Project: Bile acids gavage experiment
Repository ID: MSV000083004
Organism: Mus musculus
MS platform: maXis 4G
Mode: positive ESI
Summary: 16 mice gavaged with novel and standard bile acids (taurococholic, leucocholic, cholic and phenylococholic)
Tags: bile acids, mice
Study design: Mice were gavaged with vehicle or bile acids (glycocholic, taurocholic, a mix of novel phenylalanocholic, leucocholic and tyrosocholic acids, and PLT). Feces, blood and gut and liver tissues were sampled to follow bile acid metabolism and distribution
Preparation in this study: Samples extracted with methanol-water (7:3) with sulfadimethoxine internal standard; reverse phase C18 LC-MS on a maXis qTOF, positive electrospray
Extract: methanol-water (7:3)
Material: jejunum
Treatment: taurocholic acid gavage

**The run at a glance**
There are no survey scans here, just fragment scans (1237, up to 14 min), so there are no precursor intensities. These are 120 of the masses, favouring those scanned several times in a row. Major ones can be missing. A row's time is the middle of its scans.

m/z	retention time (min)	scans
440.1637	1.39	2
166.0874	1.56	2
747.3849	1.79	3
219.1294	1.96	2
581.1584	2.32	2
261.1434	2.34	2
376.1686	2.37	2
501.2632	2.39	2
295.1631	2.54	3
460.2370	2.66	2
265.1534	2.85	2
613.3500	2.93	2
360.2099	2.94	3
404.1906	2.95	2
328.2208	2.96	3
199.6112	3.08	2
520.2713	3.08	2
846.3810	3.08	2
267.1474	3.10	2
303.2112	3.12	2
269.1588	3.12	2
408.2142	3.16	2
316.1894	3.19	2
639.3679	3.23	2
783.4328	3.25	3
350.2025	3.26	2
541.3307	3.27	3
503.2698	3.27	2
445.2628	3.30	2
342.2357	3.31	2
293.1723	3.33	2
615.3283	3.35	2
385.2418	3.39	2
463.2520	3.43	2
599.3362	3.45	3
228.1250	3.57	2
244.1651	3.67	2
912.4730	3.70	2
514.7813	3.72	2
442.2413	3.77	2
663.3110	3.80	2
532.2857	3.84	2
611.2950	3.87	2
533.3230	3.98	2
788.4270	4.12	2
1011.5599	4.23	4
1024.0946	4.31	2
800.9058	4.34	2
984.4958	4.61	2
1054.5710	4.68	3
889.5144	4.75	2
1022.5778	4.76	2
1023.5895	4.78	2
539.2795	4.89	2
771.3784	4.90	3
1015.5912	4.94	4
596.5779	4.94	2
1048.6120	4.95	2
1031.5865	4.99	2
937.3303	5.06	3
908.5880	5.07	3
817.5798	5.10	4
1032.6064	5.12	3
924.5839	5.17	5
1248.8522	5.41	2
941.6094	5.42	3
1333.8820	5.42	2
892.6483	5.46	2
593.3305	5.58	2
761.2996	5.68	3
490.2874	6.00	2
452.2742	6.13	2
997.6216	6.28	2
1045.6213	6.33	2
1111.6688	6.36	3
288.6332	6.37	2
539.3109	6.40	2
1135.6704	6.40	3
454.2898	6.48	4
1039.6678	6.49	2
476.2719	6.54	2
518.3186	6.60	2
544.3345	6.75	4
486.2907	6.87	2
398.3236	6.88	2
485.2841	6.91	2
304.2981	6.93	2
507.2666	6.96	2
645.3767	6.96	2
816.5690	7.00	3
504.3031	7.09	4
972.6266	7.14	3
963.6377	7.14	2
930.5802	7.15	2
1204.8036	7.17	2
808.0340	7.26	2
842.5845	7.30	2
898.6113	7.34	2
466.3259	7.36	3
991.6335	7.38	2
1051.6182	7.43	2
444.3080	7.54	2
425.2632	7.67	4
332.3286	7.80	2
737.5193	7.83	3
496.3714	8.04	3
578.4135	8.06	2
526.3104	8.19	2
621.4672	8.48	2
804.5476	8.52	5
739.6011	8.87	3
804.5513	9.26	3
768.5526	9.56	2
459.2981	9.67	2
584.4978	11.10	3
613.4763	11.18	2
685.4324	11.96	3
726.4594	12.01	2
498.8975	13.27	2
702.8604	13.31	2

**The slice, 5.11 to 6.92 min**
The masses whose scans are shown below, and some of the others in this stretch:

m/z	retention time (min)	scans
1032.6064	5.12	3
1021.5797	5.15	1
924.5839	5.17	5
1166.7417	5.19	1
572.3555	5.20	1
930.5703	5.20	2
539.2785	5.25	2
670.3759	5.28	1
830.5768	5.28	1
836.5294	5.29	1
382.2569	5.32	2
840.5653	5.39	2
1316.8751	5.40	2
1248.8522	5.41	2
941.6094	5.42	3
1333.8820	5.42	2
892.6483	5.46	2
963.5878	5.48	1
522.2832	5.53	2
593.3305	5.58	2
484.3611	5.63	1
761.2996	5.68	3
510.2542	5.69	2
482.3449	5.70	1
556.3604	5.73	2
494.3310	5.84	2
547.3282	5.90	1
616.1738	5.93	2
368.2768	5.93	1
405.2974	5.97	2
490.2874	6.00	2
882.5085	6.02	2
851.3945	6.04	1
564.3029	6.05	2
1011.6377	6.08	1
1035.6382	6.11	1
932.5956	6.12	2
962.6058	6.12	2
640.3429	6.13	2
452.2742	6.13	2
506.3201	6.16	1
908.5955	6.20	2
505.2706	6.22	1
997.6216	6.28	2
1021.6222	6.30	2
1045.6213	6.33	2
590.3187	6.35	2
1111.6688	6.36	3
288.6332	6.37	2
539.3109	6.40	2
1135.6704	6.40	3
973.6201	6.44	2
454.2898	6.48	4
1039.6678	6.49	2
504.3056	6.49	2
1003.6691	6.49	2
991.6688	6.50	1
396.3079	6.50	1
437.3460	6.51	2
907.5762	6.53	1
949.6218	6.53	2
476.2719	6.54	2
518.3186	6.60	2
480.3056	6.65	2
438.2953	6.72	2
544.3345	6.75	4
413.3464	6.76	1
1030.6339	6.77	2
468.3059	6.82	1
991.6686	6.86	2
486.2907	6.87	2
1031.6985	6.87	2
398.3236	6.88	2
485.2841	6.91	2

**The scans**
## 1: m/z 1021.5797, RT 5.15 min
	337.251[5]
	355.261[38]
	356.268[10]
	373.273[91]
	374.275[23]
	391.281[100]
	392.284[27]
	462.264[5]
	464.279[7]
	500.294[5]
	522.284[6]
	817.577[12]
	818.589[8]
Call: Best ion formula, uncertain: C52H90N2NaO12S2+. This scan alone may not settle the call.

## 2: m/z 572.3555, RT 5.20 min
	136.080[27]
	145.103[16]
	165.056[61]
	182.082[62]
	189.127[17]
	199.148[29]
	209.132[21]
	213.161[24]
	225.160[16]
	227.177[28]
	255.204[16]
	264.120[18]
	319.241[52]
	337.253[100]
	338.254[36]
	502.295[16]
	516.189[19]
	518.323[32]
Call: Tyr-CA, CC(CCC(=O)NC(Cc1ccc(O)cc1)C(=O)O)C1CCC2C3C(O)CC4CC(O)CCC4(C)C3CC(O)C12C or a close isomer (C33H49NO7, [M+H]+). Likely class: Steroids and steroid derivatives.
Assigned peaks:
- 182.082: C9H12NO3+
- 189.127: C13H17O+
- 199.148: C15H19+
- 209.132: C16H17+
- 319.241: C24H31+
- 337.253: C24H33O+
- 502.295: C32H40NO4+
- 518.323: C30H46O7+•
Structure candidates for C33H49NO7 [M+H]+, most likely first:
- Tyr-CA, CC(CCC(=O)NC(Cc1ccc(O)cc1)C(=O)O)C1CCC2C3C(O)CC4CC(O)CCC4(C)C3CC(O)C12C, p=0.40
- CC(CCC(=O)NC(Cc1ccc(O)cc1)C(=O)O)C1C(O)CC2C3C(O)CC4CC(O)CCC4(C)C3CCC21C (in silico), p=0.03
- not listed, p=0.57

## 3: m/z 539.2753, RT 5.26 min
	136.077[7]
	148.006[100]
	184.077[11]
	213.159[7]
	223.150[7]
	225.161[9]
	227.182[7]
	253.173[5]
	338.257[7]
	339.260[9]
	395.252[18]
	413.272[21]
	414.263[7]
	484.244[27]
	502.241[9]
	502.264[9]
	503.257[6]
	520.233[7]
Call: Low-mass fragments fit 136.077 C8H10NO+. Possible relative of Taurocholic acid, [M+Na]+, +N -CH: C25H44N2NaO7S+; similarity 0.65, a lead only.

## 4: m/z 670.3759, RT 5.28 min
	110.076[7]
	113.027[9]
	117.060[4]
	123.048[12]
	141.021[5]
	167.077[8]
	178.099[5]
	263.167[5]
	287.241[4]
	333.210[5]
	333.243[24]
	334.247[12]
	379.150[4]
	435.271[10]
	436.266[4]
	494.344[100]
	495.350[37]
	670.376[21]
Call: Best ion formula, uncertain: C34H56NO12+.
Assigned peaks:
- 333.243: C21H33O3+
- 670.376: precursor

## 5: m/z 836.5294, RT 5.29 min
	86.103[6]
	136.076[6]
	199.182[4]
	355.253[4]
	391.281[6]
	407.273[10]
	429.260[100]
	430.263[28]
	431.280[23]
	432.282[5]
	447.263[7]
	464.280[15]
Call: Best ion formula, uncertain: C48H76NaO10+. What was isolated is the M+1 isotope of that ion.

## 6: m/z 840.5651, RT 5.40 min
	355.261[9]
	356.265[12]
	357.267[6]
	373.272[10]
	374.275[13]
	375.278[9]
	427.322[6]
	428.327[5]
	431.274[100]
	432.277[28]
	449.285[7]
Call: Ion formula C48H80NaO10+; adduct and structure open. What was isolated is the M+1 isotope of that ion.

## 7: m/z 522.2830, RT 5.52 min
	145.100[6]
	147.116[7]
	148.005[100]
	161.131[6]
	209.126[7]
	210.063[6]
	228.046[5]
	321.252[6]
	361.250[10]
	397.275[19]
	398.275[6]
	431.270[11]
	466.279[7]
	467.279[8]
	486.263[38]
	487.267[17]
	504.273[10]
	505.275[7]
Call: Ion formula C26H45NNaO6S+; adduct and structure open.

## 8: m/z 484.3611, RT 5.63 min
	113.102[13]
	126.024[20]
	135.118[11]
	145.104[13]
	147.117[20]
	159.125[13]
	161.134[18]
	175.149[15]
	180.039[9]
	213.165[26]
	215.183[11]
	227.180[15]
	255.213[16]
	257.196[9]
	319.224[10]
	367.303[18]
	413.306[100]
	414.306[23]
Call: Tentatively CC(CCC(O)C(C)C(=O)O)C1CCC2C3C(O)CC4CC(O)CCC4(C)C3CC(O)C12C or a related isomer (C27H46O6, [M+NH4]+). Likely class: Steroids and steroid derivatives.
Assigned peaks:
- 135.118: C10H15+
- 147.117: C11H15+
- 175.149: C13H19+
- 227.180: C17H23+
- 413.306: C27H41O3+
Structure candidates for C27H46O6 [M+NH4]+, most likely first:
- CC(CCC(O)C(C)C(=O)O)C1CCC2C3C(O)CC4CC(O)CCC4(C)C3CC(O)C12C, p=0.18
- CC(CCCC(CO)C(=O)O)C1CCC2C3C(O)CC4CC(O)CCC4(C)C3CC(O)C12C, p=0.15
- CC(CC(O)CC(C)C1CCC2C3C(O)CC4CC(O)CCC4(C)C3CC(O)C12C)C(=O)O, p=0.07
- CCC1C(O)C2C(CC(O)C3(C)C(C(C)CC(CO)C(=O)O)CCC23)C2(C)CCC(O)CC12, p=0.06
- CC(CCCC(C)C1CCC2C3C(O)C(O)C4CC(O)CCC4(C)C3CC(O)C12C)C(=O)O, p=0.04
- not listed, p=0.50

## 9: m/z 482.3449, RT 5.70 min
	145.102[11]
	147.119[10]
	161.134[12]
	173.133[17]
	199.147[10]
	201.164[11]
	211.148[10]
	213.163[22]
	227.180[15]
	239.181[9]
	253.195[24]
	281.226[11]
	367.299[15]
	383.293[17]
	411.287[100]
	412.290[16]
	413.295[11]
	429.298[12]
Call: Low-mass fragments fit 173.133 C13H17+, 145.102 C11H13+.

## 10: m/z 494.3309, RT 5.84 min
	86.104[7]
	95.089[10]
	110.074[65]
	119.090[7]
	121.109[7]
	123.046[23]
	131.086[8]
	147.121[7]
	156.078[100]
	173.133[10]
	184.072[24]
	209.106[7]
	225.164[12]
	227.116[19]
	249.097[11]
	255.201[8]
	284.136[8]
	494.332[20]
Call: Tentatively CCCCCCCCCCCCCC(=O)NCC(=O)NC(C)C(=O)NC(Cc1cnc[nH]1)C(=O)O or a related isomer (C25H43N5O5, [M+H]+).
Assigned peaks:
- 131.086: C10H11+
- 173.133: C13H17+
- 184.072: C7H10N3O3+
- 225.164: C17H21+
- 284.136: C11H18N5O4+
- 494.332: precursor
Structure candidates for C25H43N5O5 [M+H]+, most likely first:
- CCCCCCCCCCCCCC(=O)NCC(=O)NC(C)C(=O)NC(Cc1cnc[nH]1)C(=O)O, p=0.22
- CCCCCCCCCCCCCC(=O)NC(C)C(=O)NCC(=O)NC(Cc1cnc[nH]1)C(=O)O (in silico), p=0.04
- CC(C)CCCCCCCCCCC(=O)NC(CCC(N)=O)C(=O)NC(Cc1cnc[nH]1)C(=O)O (in silico), p=0.03
- not listed, p=0.71

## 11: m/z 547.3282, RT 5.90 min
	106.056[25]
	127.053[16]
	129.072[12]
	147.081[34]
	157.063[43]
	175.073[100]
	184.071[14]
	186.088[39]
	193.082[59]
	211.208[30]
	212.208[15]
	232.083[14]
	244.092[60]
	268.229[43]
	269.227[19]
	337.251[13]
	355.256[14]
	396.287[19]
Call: Likely formula C25H46N4O9 ([M+H]+, ion C25H47N4O9+). Likely class: Polypeptides.
Assigned peaks:
- 147.081: C10H11O+
- 157.063: C9H7N3+•
- 184.071: C7H10N3O3+
- 186.088: C7H12N3O3+
- 193.082: C6H13N2O5+
- 232.083: C9H14NO6+
- 244.092: C9H14N3O5+
- 269.227: C20H29+
- 355.256: C14H35N4O6+ loss of C11H12O3
- 396.287: C21H38N3O4+ loss of C4H9NO5
Structure candidates for C25H46N4O9 [M+H]+, most likely first:
- CCCCCCCCCCCCCC(=O)NCC(=O)NC(CO)C(=O)NC(CO)C(=O)NC(CO)C(=O)O (in silico), p=0.16
- not listed, p=0.84

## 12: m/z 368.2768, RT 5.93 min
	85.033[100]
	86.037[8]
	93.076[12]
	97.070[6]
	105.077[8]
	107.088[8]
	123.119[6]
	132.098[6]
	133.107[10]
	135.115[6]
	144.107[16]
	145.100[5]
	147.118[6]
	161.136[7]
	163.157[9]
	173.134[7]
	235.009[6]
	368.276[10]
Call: Best ion formula, uncertain: C21H38NO4+. Much of the strong signal is not assigned to this ion.

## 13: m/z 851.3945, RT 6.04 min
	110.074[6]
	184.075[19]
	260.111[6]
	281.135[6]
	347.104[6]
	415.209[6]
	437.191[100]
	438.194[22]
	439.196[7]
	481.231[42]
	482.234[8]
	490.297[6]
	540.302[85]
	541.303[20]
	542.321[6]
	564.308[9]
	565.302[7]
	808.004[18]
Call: Best ion formula, uncertain: C48H60NaO12+. This scan alone may not settle the call.
Assigned peaks:
- 281.135: C13H22NaO5+
- 347.104: C23H16NaO2+
- 415.209: C22H32NaO6+
- 437.191: C33H25O+
- 565.302: C30H45O10+

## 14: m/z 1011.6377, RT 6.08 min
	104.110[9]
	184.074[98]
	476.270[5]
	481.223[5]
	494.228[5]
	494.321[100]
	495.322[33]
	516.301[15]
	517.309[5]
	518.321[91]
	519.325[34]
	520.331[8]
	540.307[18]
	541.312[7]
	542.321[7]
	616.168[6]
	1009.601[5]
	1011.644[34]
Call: Best ion formula, uncertain: C50H97N2O14P2+. Another ion of the same compound would help confirm this.
Assigned peaks:
- 184.074: C5H15NO4P+
- 494.228: C18H42NO10P2+
- 1011.644: precursor

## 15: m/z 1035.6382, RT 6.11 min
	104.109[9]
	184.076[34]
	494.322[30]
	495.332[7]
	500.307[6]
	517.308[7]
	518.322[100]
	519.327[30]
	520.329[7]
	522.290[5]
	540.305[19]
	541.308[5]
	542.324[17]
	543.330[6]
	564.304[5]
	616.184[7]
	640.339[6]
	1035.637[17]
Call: Tentatively the lipid LPC 18:3 (C26H48NO7P, [2M+H]+). Another ion of the same compound would help confirm this.
Assigned peaks:
- 184.076: C12H10NO+
- 640.339: C29H56NO10P2+
- 1035.637: precursor

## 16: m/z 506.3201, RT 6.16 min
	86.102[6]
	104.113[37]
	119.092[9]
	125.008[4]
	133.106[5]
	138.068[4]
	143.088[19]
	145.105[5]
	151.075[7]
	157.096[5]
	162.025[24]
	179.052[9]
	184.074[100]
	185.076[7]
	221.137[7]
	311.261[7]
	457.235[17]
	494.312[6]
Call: Best ion formula, uncertain: C25H49NO7P+.
Assigned peaks:
- 151.075: C9H11O2+
- 184.074: C5H15NO4P+

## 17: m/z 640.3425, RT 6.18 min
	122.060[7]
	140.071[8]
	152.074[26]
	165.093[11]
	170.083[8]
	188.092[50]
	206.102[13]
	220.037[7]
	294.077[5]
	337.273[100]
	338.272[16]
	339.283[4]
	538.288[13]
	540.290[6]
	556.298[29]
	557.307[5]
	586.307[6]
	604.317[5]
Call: Likely formula C29H54NO12P ([M+H]+, ion C29H55NO12P+). Likely class: Glycerophospholipids.
Assigned peaks:
- 122.060: C7H8NO+
- 140.071: C7H10NO2+
- 188.092: C8H14NO4+
- 206.102: C8H16NO5+
- 220.037: C7H11NO5P+
- 294.077: C17H12NO4+
- 337.273: C21H37O3+
- 557.307: C25H50O11P+ loss of C4H5NO
Structure candidates for C29H54NO12P [M+H]+, most likely first:
- CCCCCC=CCC=CCCCCCCCC(=O)OCC(O)COP(=O)(O)OCCNCC1(O)OCC(O)C(O)C1O, p=0.44
- CCCCCC=CCC=CCCCCCCCC(=O)OC(CO)COP(=O)(O)OCCNCC1(O)OCC(O)C(O)C1O, p=0.27
- Hexosyl LPE 18:2, CCCCCC=CCC=CCCCCCCCC(=O)OC(CO)COP(=O)(O)OCCNC1OC(CO)C(O)C(O)C1O, p=0.06
- not listed, p=0.23

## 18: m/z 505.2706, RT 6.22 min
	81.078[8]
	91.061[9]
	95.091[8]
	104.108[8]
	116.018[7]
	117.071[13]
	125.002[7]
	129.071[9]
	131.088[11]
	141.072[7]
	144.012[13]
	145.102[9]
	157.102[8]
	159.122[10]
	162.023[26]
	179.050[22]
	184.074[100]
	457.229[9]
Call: Low-mass fragments fit 157.102 C12H13+, 145.102 C11H13+, 117.071 C9H9+.

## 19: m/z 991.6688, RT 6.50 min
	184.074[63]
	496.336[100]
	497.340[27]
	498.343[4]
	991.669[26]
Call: Ion formula C48H101N2O14P2+; adduct and structure open. Likely class: Glycerophospholipids.
Assigned peaks:
- 184.074: C5H15NO4P+
- 991.669: precursor

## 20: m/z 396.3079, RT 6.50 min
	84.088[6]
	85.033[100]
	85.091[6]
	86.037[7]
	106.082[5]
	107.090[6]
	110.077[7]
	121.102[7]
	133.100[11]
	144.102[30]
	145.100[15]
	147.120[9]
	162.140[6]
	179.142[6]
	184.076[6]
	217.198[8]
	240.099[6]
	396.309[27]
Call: Ion formula C23H42NO4+; adduct and structure open. This scan alone may not settle the call. Much of the strong signal is not assigned to this ion.

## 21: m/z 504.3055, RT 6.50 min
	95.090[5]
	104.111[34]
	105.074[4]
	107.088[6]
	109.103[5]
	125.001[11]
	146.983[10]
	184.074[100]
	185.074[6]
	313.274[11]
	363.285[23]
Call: Best ion formula, uncertain: C25H47NO7P+. Likely class: Glycerophospholipids.
Assigned peaks:
- 184.074: C5H15NO4P+
- 313.274: C19H37O3+ loss of C6H10NO4P

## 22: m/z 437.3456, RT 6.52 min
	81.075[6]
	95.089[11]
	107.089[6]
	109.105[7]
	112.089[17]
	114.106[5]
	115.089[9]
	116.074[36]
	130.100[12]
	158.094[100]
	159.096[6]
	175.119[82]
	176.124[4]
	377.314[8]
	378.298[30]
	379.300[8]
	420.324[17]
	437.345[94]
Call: C24H44N4O3, seen as [M+H]+: FA 18:2 amide of arginine. Belongs to N-acyl amide.
Assigned peaks:
- 175.119: C6H15N4O2+
- 378.298: C21H38N4O2+•
- 420.324: C24H42N3O3+ loss of NH3
- 437.345: precursor

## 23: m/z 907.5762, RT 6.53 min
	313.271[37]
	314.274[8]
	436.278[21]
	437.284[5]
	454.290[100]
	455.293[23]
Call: Ion formula C42H89N2O14P2+; adduct and structure open. Likely class: Glycerophospholipids.

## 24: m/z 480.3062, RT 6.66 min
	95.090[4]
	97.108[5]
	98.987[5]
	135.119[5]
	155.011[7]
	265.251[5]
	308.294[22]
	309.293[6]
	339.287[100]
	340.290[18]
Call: LPE 18:1, C23H46NO7P, [M+H]+; lysophosphatidylethanolamine by its class-specific fragments.
Assigned peaks:
- 155.011: C3H8O5P+
- 308.294: C20H38NO+ loss of C3H9O6P

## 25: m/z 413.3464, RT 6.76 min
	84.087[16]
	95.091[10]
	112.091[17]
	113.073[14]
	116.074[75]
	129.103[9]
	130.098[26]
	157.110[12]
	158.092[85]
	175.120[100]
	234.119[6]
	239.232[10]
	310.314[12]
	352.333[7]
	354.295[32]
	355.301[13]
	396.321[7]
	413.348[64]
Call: Likely C16:0 N-Acyl Arginine, CCCCCCCCCCCCCCCC(=O)NC(CCCN=C(N)N)C(=O)O or a close isomer (C22H44N4O3, [M+H]+). Likely class: Carboxylic acids and derivatives. This scan alone may not settle the call.
Assigned peaks:
- 129.103: C6H13N2O+
- 130.098: C5H12N3O+
- 158.092: C6H12N3O2+
- 352.333: C21H42N3O+ loss of CH3NO2
- 396.321: C22H42N3O3+ loss of NH3
- 413.348: precursor
Structure candidates for C22H44N4O3 [M+H]+, most likely first:
- C16:0 N-Acyl Arginine, CCCCCCCCCCCCCCCC(=O)NC(CCCN=C(N)N)C(=O)O, p=0.22
- not listed, p=0.78

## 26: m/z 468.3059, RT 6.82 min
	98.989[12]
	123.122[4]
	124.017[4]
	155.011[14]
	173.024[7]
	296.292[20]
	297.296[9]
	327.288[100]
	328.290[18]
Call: Level 3: LPE 17:0 | C22H46NO7P | [M+H]+.
Assigned peaks:
- 124.017: C2H7NO3P+
- 155.011: C3H8O5P+
- 327.288: C20H39O3+ loss of C2H8NO4P

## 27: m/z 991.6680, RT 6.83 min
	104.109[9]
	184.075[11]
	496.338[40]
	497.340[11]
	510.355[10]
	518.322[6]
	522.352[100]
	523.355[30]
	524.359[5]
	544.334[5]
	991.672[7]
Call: Ion formula C48H101N2O14P2+; adduct and structure open. Another ion of the same compound would help confirm this. Much of the strong signal is not assigned to this ion.

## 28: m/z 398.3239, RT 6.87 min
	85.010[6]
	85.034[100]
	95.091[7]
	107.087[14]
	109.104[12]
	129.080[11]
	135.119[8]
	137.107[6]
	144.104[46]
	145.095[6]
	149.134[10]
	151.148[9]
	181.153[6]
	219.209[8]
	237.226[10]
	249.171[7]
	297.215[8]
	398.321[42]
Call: Ion formula C23H44NO4+; adduct and structure open. Much of the strong signal is not assigned to this ion.

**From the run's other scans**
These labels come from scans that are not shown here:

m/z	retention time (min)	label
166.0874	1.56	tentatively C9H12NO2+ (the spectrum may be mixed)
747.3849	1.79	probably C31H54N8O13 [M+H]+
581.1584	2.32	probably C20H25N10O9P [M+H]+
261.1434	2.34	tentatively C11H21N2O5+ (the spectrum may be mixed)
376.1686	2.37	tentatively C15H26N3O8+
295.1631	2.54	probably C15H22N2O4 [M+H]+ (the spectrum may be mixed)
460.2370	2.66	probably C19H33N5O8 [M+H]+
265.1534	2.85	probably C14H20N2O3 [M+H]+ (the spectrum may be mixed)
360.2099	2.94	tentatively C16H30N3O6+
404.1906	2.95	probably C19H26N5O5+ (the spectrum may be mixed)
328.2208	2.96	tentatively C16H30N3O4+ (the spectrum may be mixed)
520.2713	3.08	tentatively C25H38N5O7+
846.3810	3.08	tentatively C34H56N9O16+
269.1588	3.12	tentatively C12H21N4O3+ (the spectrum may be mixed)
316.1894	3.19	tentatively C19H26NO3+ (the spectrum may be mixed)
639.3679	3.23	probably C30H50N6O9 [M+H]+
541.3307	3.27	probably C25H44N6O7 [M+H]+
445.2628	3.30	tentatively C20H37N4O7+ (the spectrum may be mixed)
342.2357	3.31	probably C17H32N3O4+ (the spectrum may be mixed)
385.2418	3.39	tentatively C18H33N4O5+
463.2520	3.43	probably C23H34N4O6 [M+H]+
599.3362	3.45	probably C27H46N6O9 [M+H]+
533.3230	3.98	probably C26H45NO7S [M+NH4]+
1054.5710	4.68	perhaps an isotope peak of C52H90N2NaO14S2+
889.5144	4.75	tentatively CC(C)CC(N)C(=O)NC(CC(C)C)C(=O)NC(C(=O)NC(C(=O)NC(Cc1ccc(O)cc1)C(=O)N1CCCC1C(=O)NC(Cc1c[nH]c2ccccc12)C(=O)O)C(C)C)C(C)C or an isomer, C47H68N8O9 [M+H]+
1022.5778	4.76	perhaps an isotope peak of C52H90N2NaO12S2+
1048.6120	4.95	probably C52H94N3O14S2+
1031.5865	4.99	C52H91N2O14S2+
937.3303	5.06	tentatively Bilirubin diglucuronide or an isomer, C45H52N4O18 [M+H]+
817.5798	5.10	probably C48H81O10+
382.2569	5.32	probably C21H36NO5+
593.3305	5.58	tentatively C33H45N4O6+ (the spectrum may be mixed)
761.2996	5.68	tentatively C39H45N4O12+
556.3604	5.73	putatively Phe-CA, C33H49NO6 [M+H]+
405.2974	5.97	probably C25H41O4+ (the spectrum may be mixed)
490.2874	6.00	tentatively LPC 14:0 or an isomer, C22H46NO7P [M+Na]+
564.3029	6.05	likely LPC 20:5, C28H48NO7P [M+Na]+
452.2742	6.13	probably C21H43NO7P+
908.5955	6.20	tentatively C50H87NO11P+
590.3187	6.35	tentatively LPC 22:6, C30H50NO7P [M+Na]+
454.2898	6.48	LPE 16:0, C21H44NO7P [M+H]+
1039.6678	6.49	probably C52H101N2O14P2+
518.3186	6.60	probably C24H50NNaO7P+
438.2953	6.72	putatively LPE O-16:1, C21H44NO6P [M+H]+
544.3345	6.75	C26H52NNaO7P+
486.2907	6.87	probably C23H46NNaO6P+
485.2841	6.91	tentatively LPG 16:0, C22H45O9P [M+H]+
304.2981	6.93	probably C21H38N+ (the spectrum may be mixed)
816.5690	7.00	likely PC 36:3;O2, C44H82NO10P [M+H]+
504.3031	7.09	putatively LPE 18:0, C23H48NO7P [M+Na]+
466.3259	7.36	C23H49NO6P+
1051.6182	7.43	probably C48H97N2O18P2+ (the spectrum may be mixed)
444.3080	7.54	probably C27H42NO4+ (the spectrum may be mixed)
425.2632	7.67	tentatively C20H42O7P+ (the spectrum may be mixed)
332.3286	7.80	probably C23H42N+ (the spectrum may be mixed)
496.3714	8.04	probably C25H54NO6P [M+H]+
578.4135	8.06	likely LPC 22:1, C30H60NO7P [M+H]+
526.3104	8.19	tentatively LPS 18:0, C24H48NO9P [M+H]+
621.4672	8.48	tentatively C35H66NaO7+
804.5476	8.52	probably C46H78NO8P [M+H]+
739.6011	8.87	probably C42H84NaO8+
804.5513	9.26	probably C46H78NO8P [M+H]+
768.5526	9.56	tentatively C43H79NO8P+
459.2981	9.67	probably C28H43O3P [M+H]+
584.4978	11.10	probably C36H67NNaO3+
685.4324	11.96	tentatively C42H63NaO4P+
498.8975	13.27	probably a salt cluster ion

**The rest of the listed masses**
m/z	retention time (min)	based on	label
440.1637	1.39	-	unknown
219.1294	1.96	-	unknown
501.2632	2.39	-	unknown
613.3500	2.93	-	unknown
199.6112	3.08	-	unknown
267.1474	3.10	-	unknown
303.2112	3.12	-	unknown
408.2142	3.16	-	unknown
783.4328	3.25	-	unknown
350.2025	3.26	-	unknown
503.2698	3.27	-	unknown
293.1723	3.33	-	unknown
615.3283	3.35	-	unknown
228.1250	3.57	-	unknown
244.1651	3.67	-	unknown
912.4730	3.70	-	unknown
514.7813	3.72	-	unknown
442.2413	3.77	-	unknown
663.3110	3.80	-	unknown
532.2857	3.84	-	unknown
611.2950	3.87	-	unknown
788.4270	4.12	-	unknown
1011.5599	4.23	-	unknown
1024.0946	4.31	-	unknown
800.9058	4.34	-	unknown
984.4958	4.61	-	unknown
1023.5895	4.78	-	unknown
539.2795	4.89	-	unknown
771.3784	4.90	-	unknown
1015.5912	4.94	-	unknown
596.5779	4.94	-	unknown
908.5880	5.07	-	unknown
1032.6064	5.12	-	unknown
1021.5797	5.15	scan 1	tentatively C52H90N2NaO12S2+
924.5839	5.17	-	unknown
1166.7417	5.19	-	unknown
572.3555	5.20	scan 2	Tyr-CA or an isomer, C33H49NO7 [M+H]+
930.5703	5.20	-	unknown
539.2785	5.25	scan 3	unknown
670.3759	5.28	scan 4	tentatively C34H56NO12+
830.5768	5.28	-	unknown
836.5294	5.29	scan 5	perhaps an isotope peak of C48H76NaO10+
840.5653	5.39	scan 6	perhaps an isotope peak of C48H80NaO10+
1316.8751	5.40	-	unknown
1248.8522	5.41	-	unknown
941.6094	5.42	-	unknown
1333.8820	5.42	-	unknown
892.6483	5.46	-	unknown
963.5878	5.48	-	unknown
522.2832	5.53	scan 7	probably C26H45NNaO6S+
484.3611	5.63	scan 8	tentatively CC(CCC(O)C(C)C(=O)O)C1CCC2C3C(O)CC4CC(O)CCC4(C)C3CC(O)C12C or an isomer, C27H46O6 [M+NH4]+
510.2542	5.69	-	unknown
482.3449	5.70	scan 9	unknown
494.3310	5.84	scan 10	tentatively CCCCCCCCCCCCCC(=O)NCC(=O)NC(C)C(=O)NC(Cc1cnc[nH]1)C(=O)O or an isomer, C25H43N5O5 [M+H]+
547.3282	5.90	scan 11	probably C25H46N4O9 [M+H]+
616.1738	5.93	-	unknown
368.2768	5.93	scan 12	tentatively C21H38NO4+ (the spectrum may be mixed)
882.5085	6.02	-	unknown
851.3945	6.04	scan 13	tentatively C48H60NaO12+
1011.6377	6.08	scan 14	tentatively C50H97N2O14P2+
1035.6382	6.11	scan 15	tentatively LPC 18:3, C26H48NO7P [2M+H]+
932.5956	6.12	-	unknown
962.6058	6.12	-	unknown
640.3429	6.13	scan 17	probably C29H54NO12P [M+H]+
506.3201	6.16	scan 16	tentatively C25H49NO7P+
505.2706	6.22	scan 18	unknown
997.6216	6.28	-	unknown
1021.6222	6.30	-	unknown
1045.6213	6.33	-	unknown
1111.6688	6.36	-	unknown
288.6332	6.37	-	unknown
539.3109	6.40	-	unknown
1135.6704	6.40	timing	probably [2M+H]+ of the molecule that gives 590.3187 (tentatively LPC 22:6)
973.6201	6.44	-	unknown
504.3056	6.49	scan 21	tentatively C25H47NO7P+
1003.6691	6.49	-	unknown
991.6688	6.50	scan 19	C48H101N2O14P2+
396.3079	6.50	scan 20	probably C23H42NO4+ (the spectrum may be mixed)
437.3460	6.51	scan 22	putatively FA 18:2 amide of arginine, C24H44N4O3 [M+H]+
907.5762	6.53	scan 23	C42H89N2O14P2+
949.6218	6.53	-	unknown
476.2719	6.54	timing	probably [M+Na]+ of the molecule that gives 454.2898 (LPE 16:0)
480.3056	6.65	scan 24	LPE 18:1, C23H46NO7P [M+H]+
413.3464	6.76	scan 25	likely C16:0 N-Acyl Arginine or an isomer, C22H44N4O3 [M+H]+
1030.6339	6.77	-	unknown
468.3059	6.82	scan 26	LPE 17:0, C22H46NO7P [M+H]+
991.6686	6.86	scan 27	probably C48H101N2O14P2+ (the spectrum may be mixed)
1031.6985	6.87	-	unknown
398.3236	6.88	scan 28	probably C23H44NO4+ (the spectrum may be mixed)
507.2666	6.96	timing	probably [M+Na]+ of the molecule that gives 485.2841 (tentatively LPG 16:0)
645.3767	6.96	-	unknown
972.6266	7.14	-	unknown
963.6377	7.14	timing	probably [2M+H]+ of the molecule that gives 504.3031 (putatively LPE 18:0)
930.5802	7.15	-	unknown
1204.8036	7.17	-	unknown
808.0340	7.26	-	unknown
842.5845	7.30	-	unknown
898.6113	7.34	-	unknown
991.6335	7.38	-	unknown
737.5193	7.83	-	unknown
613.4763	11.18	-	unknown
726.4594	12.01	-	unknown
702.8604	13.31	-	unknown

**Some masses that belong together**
- At 6.35 min, 2 masses probably come from one molecule, tentatively LPC 22:6 (C30H50NO7P): 590.3187 [M+Na]+ and 1135.6704 [2M+H]+.
- At 6.48 min, 2 masses probably come from one molecule, LPE 16:0 (C21H44NO7P): 454.2898 [M+H]+ and 476.2719 [M+Na]+.
- At 6.91 min, 2 masses probably come from one molecule, tentatively LPG 16:0 (C22H45O9P): 485.2841 [M+H]+ and 507.2666 [M+Na]+.
- At 7.09 min, 2 masses probably come from one molecule, putatively LPE 18:0 (C23H48NO7P): 504.3031 [M+Na]+ and 963.6377 [2M+H]+.